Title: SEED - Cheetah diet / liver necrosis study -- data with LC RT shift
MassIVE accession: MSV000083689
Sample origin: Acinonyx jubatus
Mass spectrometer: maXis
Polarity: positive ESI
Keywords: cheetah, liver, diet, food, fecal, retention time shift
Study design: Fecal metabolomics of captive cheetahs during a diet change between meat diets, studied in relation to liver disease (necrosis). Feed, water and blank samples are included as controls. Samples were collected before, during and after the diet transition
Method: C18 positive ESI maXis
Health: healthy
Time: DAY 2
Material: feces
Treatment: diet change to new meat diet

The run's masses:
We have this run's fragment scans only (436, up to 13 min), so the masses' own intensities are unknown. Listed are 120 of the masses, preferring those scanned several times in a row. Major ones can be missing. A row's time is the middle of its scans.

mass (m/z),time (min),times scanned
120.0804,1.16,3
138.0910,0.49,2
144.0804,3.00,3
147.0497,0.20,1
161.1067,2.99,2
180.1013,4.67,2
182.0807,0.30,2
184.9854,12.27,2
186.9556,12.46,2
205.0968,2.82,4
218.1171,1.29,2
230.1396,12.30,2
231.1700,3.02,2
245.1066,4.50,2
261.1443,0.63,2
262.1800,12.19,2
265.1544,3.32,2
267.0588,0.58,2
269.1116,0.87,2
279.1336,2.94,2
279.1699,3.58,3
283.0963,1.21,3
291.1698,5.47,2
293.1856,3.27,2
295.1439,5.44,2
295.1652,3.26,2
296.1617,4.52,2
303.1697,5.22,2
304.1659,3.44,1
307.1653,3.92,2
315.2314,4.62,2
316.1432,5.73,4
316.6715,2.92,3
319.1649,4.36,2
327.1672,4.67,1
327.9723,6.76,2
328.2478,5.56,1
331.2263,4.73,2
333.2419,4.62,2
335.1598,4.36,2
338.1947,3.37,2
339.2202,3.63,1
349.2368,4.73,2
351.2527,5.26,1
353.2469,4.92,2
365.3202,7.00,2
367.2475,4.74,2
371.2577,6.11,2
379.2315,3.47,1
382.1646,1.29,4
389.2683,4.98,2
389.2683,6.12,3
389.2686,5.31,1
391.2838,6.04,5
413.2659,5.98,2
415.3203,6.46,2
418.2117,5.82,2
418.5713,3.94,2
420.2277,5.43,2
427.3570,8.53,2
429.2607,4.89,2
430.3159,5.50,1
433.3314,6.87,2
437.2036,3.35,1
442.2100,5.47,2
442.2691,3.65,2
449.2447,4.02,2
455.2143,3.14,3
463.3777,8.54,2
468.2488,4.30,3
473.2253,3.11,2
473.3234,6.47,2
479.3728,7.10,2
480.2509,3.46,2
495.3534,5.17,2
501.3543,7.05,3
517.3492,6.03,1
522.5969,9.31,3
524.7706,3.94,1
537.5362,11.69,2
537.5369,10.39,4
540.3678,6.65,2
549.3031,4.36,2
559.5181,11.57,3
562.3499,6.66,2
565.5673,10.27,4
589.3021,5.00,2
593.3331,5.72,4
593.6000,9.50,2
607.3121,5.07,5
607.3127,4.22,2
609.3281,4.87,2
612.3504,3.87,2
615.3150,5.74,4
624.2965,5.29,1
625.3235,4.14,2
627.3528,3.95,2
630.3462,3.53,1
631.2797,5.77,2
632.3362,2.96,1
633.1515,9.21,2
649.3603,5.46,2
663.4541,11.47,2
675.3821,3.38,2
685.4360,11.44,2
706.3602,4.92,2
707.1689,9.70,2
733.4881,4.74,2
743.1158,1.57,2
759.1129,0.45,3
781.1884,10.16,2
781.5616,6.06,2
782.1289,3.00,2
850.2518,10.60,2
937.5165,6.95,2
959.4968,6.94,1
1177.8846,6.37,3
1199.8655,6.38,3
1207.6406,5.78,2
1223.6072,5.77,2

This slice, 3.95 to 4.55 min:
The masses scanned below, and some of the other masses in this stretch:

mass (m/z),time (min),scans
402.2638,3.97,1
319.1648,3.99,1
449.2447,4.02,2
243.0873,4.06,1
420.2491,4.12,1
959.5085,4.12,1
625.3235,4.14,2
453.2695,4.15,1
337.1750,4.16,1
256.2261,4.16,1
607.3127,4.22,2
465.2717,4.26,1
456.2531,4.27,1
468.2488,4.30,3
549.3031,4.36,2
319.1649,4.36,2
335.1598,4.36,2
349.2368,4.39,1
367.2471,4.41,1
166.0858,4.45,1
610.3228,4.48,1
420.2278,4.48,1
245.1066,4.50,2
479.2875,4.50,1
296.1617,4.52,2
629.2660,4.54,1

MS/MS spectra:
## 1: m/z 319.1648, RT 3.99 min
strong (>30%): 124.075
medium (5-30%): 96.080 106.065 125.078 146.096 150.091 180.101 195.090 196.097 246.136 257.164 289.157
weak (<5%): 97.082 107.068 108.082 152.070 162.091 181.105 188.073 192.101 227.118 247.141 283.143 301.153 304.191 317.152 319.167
Tentative composition C17H23N2O4+. (p = 0.82).
Peaks: m/z 319.167 precursor; m/z 301.153 C17H21N2O3+ (loss of H2O); m/z 257.164 C16H21N2O+ (loss of CH2O3); m/z 192.101 C11H14NO2+; m/z 180.101 C10H14NO2+; m/z 152.070 C8H10NO2+; m/z 150.091 C9H12NO+; m/z 146.096 C10H12N+; m/z 124.075 C7H10NO+; m/z 106.065 C7H8N+; m/z 96.080 C6H10N+

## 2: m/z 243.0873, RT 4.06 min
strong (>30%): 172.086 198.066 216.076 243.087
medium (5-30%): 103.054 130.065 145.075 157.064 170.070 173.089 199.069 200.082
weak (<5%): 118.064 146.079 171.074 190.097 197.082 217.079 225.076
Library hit: lumichrome; C12H10N4O2; [M+H]+; Cc1cc2nc3nc(O)nc(O)c3nc2cc1C. Belongs to Pteridines and derivatives.
Peaks: m/z 243.087 precursor; m/z 216.076 C11H10N3O2+ (loss of HCN); m/z 200.082 C11H10N3O+ (loss of HNCO); m/z 198.066 C11H8N3O+ (loss of CH3NO); m/z 197.082 C11H9N4+ (loss of CH2O2); m/z 172.086 C10H10N3+ (loss of C2HNO2); m/z 170.070 C10H8N3+ (loss of C2H3NO2); m/z 145.075 C9H9N2+ (loss of C3H2N2O2); m/z 130.065 C9H8N+; m/z 118.064 C8H8N+; m/z 103.054 C8H7+

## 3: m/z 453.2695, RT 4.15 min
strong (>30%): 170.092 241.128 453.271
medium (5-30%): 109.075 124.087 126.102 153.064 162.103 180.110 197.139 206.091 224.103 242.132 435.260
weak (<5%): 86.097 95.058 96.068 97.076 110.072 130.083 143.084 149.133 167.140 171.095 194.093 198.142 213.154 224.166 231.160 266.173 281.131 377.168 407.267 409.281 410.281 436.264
C22H37N4O6+; most likely C22H36N4O6 as [M+H]+. No structure assigned. (p = 0.98). Likely class: Peptidomimetics.
Peaks: m/z 453.271 precursor; m/z 435.260 C22H35N4O5+ (loss of H2O); m/z 409.281 C21H37N4O4+ (loss of CO2); m/z 241.128 C10H17N4O3+; m/z 231.160 C13H19N4+; m/z 224.103 C10H14N3O3+; m/z 206.091 C10H12N3O2+; m/z 197.139 C9H17N4O+; m/z 170.092 C7H12N3O2+; m/z 162.103 C9H12N3+; m/z 126.102 C6H12N3+; m/z 124.087 C6H10N3+; m/z 109.075 C6H9N2+; m/z 97.076 C5H9N2+
Candidates for C22H36N4O6 [M+H]+, with the chance of each: Cn1cncc1CC(NC(=O)CCNC(=O)CCCCCCCCCCC(=O)O)C(=O)O (in silico), p=22%; not listed, p=78%

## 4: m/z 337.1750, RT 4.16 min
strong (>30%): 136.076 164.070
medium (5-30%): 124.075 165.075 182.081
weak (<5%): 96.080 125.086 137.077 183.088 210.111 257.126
Tentative composition C17H25N2O5+. (p = 0.54).
Peaks: m/z 182.081 C9H12NO3+; m/z 164.070 C9H10NO2+; m/z 136.076 C8H10NO+; m/z 124.075 C7H10NO+

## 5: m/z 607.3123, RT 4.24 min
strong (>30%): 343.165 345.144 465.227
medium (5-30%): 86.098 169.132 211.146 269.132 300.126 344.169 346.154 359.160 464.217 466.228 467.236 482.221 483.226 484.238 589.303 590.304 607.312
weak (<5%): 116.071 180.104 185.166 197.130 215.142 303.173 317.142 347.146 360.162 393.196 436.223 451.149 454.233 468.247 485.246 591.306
C33H43N4O7+; most likely C33H42N4O7 as [M+H]+. No structure assigned. (p = 0.91). Likely class: Tetrapyrroles and derivatives.
Peaks: m/z 607.312 precursor; m/z 483.226 C30H31N2O4+; m/z 468.247 C26H34N3O5+; m/z 465.227 C28H33O6+; m/z 464.217 C26H30N3O5+; m/z 454.233 C25H32N3O5+; m/z 436.223 C25H30N3O4+; m/z 359.160 C19H23N2O5+; m/z 346.154 C21H20N3O2+; m/z 345.144 C18H21N2O5+; m/z 343.165 C19H23N2O4+; m/z 303.173 C22H23O+; m/z 269.132 C21H17+; m/z 215.142 C15H19O+; m/z 169.132 C9H17N2O+; m/z 116.071 C5H10NO2+

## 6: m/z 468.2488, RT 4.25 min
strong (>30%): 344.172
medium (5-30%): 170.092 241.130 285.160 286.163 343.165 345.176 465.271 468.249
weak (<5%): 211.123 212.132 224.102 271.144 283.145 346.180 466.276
Tentative composition C26H34N3O5+. A better scan would help confirm this. (p = 0.72).
Peaks: m/z 468.249 precursor; m/z 344.172 C19H24N2O4+•; m/z 343.165 C19H23N2O4+; m/z 285.160 C17H21N2O2+; m/z 170.092 C7H12N3O2+

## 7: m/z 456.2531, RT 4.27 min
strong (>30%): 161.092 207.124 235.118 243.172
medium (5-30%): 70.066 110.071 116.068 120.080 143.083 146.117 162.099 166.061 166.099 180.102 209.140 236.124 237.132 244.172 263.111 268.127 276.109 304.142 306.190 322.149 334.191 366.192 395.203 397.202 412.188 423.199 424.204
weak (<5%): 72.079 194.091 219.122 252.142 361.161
Small ions: 120.080 C8H10N+, 110.071 C5H8N3+. No confident formula. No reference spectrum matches.

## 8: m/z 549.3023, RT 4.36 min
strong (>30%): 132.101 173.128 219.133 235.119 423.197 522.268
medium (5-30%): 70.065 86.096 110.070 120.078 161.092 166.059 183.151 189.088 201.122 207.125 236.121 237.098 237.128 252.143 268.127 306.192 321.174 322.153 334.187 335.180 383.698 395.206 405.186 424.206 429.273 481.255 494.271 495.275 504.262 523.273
Small ions: 173.128 C8H17N2O2+, 132.101 C6H14NO2+, 86.096 C5H12N+, 70.065 C4H8N+. No confident formula. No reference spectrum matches.

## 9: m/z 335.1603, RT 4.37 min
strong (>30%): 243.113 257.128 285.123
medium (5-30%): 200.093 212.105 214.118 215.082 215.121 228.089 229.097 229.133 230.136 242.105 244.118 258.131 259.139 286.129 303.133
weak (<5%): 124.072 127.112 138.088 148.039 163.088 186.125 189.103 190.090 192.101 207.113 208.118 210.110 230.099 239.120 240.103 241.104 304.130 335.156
C17H23N2O5+; most likely C17H22N2O5 as [M+H]+. No structure assigned. (p = 0.93).
Peaks: m/z 335.156 precursor; m/z 303.133 C16H19N2O4+ (loss of CH4O); m/z 285.123 C16H17N2O3+; m/z 257.128 C15H17N2O2+ (loss of C2H6O3); m/z 229.133 C14H17N2O+; m/z 229.097 C13H13N2O2+

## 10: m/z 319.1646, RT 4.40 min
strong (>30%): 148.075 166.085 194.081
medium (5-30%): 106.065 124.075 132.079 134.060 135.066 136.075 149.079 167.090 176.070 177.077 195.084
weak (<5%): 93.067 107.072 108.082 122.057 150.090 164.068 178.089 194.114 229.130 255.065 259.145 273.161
C17H23N2O4+; most likely C17H22N2O4 as [M+H]+. No structure assigned. (p = 0.87).
Peaks: m/z 194.081 C10H12NO3+; m/z 176.070 C10H10NO2+; m/z 166.085 C9H12NO2+; m/z 148.075 C9H10NO+; m/z 136.075 C8H10NO+; m/z 134.060 C8H8NO+; m/z 124.075 C7H10NO+; m/z 106.065 C7H8N+

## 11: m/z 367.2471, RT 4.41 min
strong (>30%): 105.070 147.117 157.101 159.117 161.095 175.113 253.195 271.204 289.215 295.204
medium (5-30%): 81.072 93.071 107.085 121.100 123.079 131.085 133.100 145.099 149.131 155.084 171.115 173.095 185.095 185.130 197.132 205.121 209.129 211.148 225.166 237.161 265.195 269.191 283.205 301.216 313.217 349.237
[M+H]+ of C21H34O5; best candidate, uncertain: Cortolone, CC12CCC(O)CC1CCC1C2C(=O)CC2(C)C1CCC2(O)C(O)CO. (p = 0.52). Likely class: Steroids and steroid derivatives.
Peaks: m/z 349.237 C21H33O4+ (loss of H2O); m/z 301.216 C20H29O2+; m/z 295.204 C21H27O+; m/z 289.215 C19H29O2+ (loss of C2H6O3); m/z 283.205 C20H27O+; m/z 253.195 C19H25+; m/z 205.121 C13H17O2+; m/z 197.132 C15H17+; m/z 185.095 C13H13O+; m/z 173.095 C12H13O+; m/z 161.095 C11H13O+; m/z 159.117 C12H15+; m/z 157.101 C12H13+; m/z 155.084 C12H11+; m/z 147.117 C11H15+; m/z 133.100 C10H13+; m/z 131.085 C10H11+; m/z 123.079 C8H11O+; m/z 121.100 C9H13+; m/z 107.085 C8H11+; m/z 105.070 C8H9+
Candidates for C21H34O5 [M+H]+, with the chance of each: Cortolone, CC12CCC(O)CC1CCC1C2C(=O)CC2(C)C1CCC2(O)C(O)CO, p=52%; not listed, p=48%

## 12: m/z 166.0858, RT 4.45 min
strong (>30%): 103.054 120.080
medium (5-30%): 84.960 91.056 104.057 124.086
Likely Phenylalanine, NC(Cc1ccccc1)C(=O)O or a close isomer (C9H11NO2, [M+H]+). (p = 0.72). Likely class: Carboxylic acids and derivatives.
Peaks: m/z 120.080 C8H10N+ (loss of CH2O2); m/z 103.054 C8H7+ (loss of CH5NO2)
Candidates for C9H11NO2 [M+H]+, with the chance of each: Phenylalanine, NC(Cc1ccccc1)C(=O)O, p=46%; not listed, p=54%

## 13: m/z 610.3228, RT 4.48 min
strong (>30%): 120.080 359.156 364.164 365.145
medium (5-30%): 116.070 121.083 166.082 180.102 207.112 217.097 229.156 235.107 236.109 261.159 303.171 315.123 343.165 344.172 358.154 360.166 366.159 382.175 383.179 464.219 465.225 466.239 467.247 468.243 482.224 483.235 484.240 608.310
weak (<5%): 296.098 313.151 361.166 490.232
C32H44N5O7+; most likely C32H43N5O7 as [M+H]+. No structure assigned. (p = 0.94). Likely class: Polypeptides.
Peaks: m/z 490.232 C28H32N3O5+; m/z 468.243 C21H34N5O7+; m/z 467.247 C22H35N4O7+; m/z 466.239 C22H34N4O7+•; m/z 465.225 C28H33O6+; m/z 382.175 C21H24N3O4+; m/z 365.145 C16H21N4O6+; m/z 364.164 C21H22N3O3+; m/z 360.166 C17H22N5O4+; m/z 359.156 C14H23N4O7+; m/z 358.154 C22H20N3O2+; m/z 343.165 C19H23N2O4+; m/z 296.098 C11H14N5O5+; m/z 261.159 C15H21N2O2+; m/z 235.107 C12H15N2O3+; m/z 217.097 C12H13N2O2+; m/z 207.112 C11H15N2O2+; m/z 180.102 C10H14NO2+; m/z 166.082 C4H12N3O4+; m/z 120.080 C8H10N+; m/z 116.070 C5H10NO2+
Candidates for C32H43N5O7 [M+H]+, with the chance of each: CC(C)CC(NC(=O)C(Cc1ccccc1)NC(=O)C(CO)NC(=O)C(N)Cc1ccccc1)C(=O)N1CCCC1C(=O)O (in silico), p=15%; CCC(C)C(NC(=O)C(Cc1ccccc1)NC(=O)C(CO)NC(=O)C(N)Cc1ccccc1)C(=O)N1CCCC1C(=O)O (in silico), p=6%; not listed, p=79%

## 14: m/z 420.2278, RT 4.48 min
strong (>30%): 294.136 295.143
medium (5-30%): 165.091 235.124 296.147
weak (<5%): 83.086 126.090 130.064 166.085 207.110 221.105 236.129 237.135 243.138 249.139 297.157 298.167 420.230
Tentative composition C25H30N3O3+. (p = 0.71).
Peaks: m/z 420.230 precursor; m/z 295.143 C18H19N2O2+; m/z 294.136 C18H18N2O2+•; m/z 165.091 C10H13O2+

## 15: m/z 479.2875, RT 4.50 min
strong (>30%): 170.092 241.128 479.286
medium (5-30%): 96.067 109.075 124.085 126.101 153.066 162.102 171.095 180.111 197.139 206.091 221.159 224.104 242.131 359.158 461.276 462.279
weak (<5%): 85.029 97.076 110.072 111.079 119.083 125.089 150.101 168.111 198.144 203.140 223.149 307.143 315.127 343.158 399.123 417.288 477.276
Tentative composition C24H39N4O6+. (p = 0.67).
Peaks: m/z 479.286 precursor; m/z 461.276 C24H37N4O5+ (loss of H2O); m/z 221.159 C8H21N4O3+; m/z 206.091 C10H12N3O2+; m/z 197.139 C9H17N4O+; m/z 170.092 C7H12N3O2+; m/z 162.102 C9H12N3+; m/z 153.066 C7H9N2O2+; m/z 150.101 C8H12N3+; m/z 126.101 C6H12N3+; m/z 111.079 C7H11O+; m/z 110.072 C5H8N3+; m/z 109.075 C6H9N2+; m/z 97.076 C5H9N2+; m/z 85.029 C4H5O2+

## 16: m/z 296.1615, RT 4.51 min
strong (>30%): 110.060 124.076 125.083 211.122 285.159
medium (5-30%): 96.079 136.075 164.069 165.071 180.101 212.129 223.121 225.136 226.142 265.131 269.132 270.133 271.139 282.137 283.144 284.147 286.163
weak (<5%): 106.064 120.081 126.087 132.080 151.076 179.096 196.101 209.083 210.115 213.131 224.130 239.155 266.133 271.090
Small ions: 124.076 C7H10NO+, 110.060 C6H8NO+. No confident formula. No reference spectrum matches.

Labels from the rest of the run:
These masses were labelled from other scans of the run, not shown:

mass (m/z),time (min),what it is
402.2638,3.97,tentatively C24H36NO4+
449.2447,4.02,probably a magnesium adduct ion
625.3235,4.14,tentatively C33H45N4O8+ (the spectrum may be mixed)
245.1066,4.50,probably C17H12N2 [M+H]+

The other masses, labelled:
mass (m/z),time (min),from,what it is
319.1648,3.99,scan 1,tentatively C17H23N2O4+
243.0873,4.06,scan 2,"putatively lumichrome, C12H10N4O2 [M+H]+"
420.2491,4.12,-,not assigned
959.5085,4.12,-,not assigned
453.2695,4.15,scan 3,probably C22H36N4O6 [M+H]+
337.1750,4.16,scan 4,tentatively C17H25N2O5+
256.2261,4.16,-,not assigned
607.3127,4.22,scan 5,probably C33H42N4O7 [M+H]+
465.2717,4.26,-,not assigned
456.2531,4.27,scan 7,not assigned
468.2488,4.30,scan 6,tentatively C26H34N3O5+
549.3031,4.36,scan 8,not assigned
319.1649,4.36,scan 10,probably C17H22N2O4 [M+H]+
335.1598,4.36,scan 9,probably C17H22N2O5 [M+H]+
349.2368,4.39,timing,probably [M+H-H2O]+ of the molecule that gives 367.2471 (tentatively Cortolone)
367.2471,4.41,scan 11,"tentatively Cortolone, C21H34O5 [M+H]+"
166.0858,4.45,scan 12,"likely Phenylalanine or an isomer, C9H11NO2 [M+H]+"
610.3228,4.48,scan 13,probably C32H43N5O7 [M+H]+
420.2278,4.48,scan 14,tentatively C25H30N3O3+
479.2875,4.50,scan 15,tentatively C24H39N4O6+
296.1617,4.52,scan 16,not assigned
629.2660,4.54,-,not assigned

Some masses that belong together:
- At 4.41 min, 2 masses probably come from one molecule, tentatively Cortolone (C21H34O5): 367.2471 [M+H]+ and 349.2368 [M+H-H2O]+.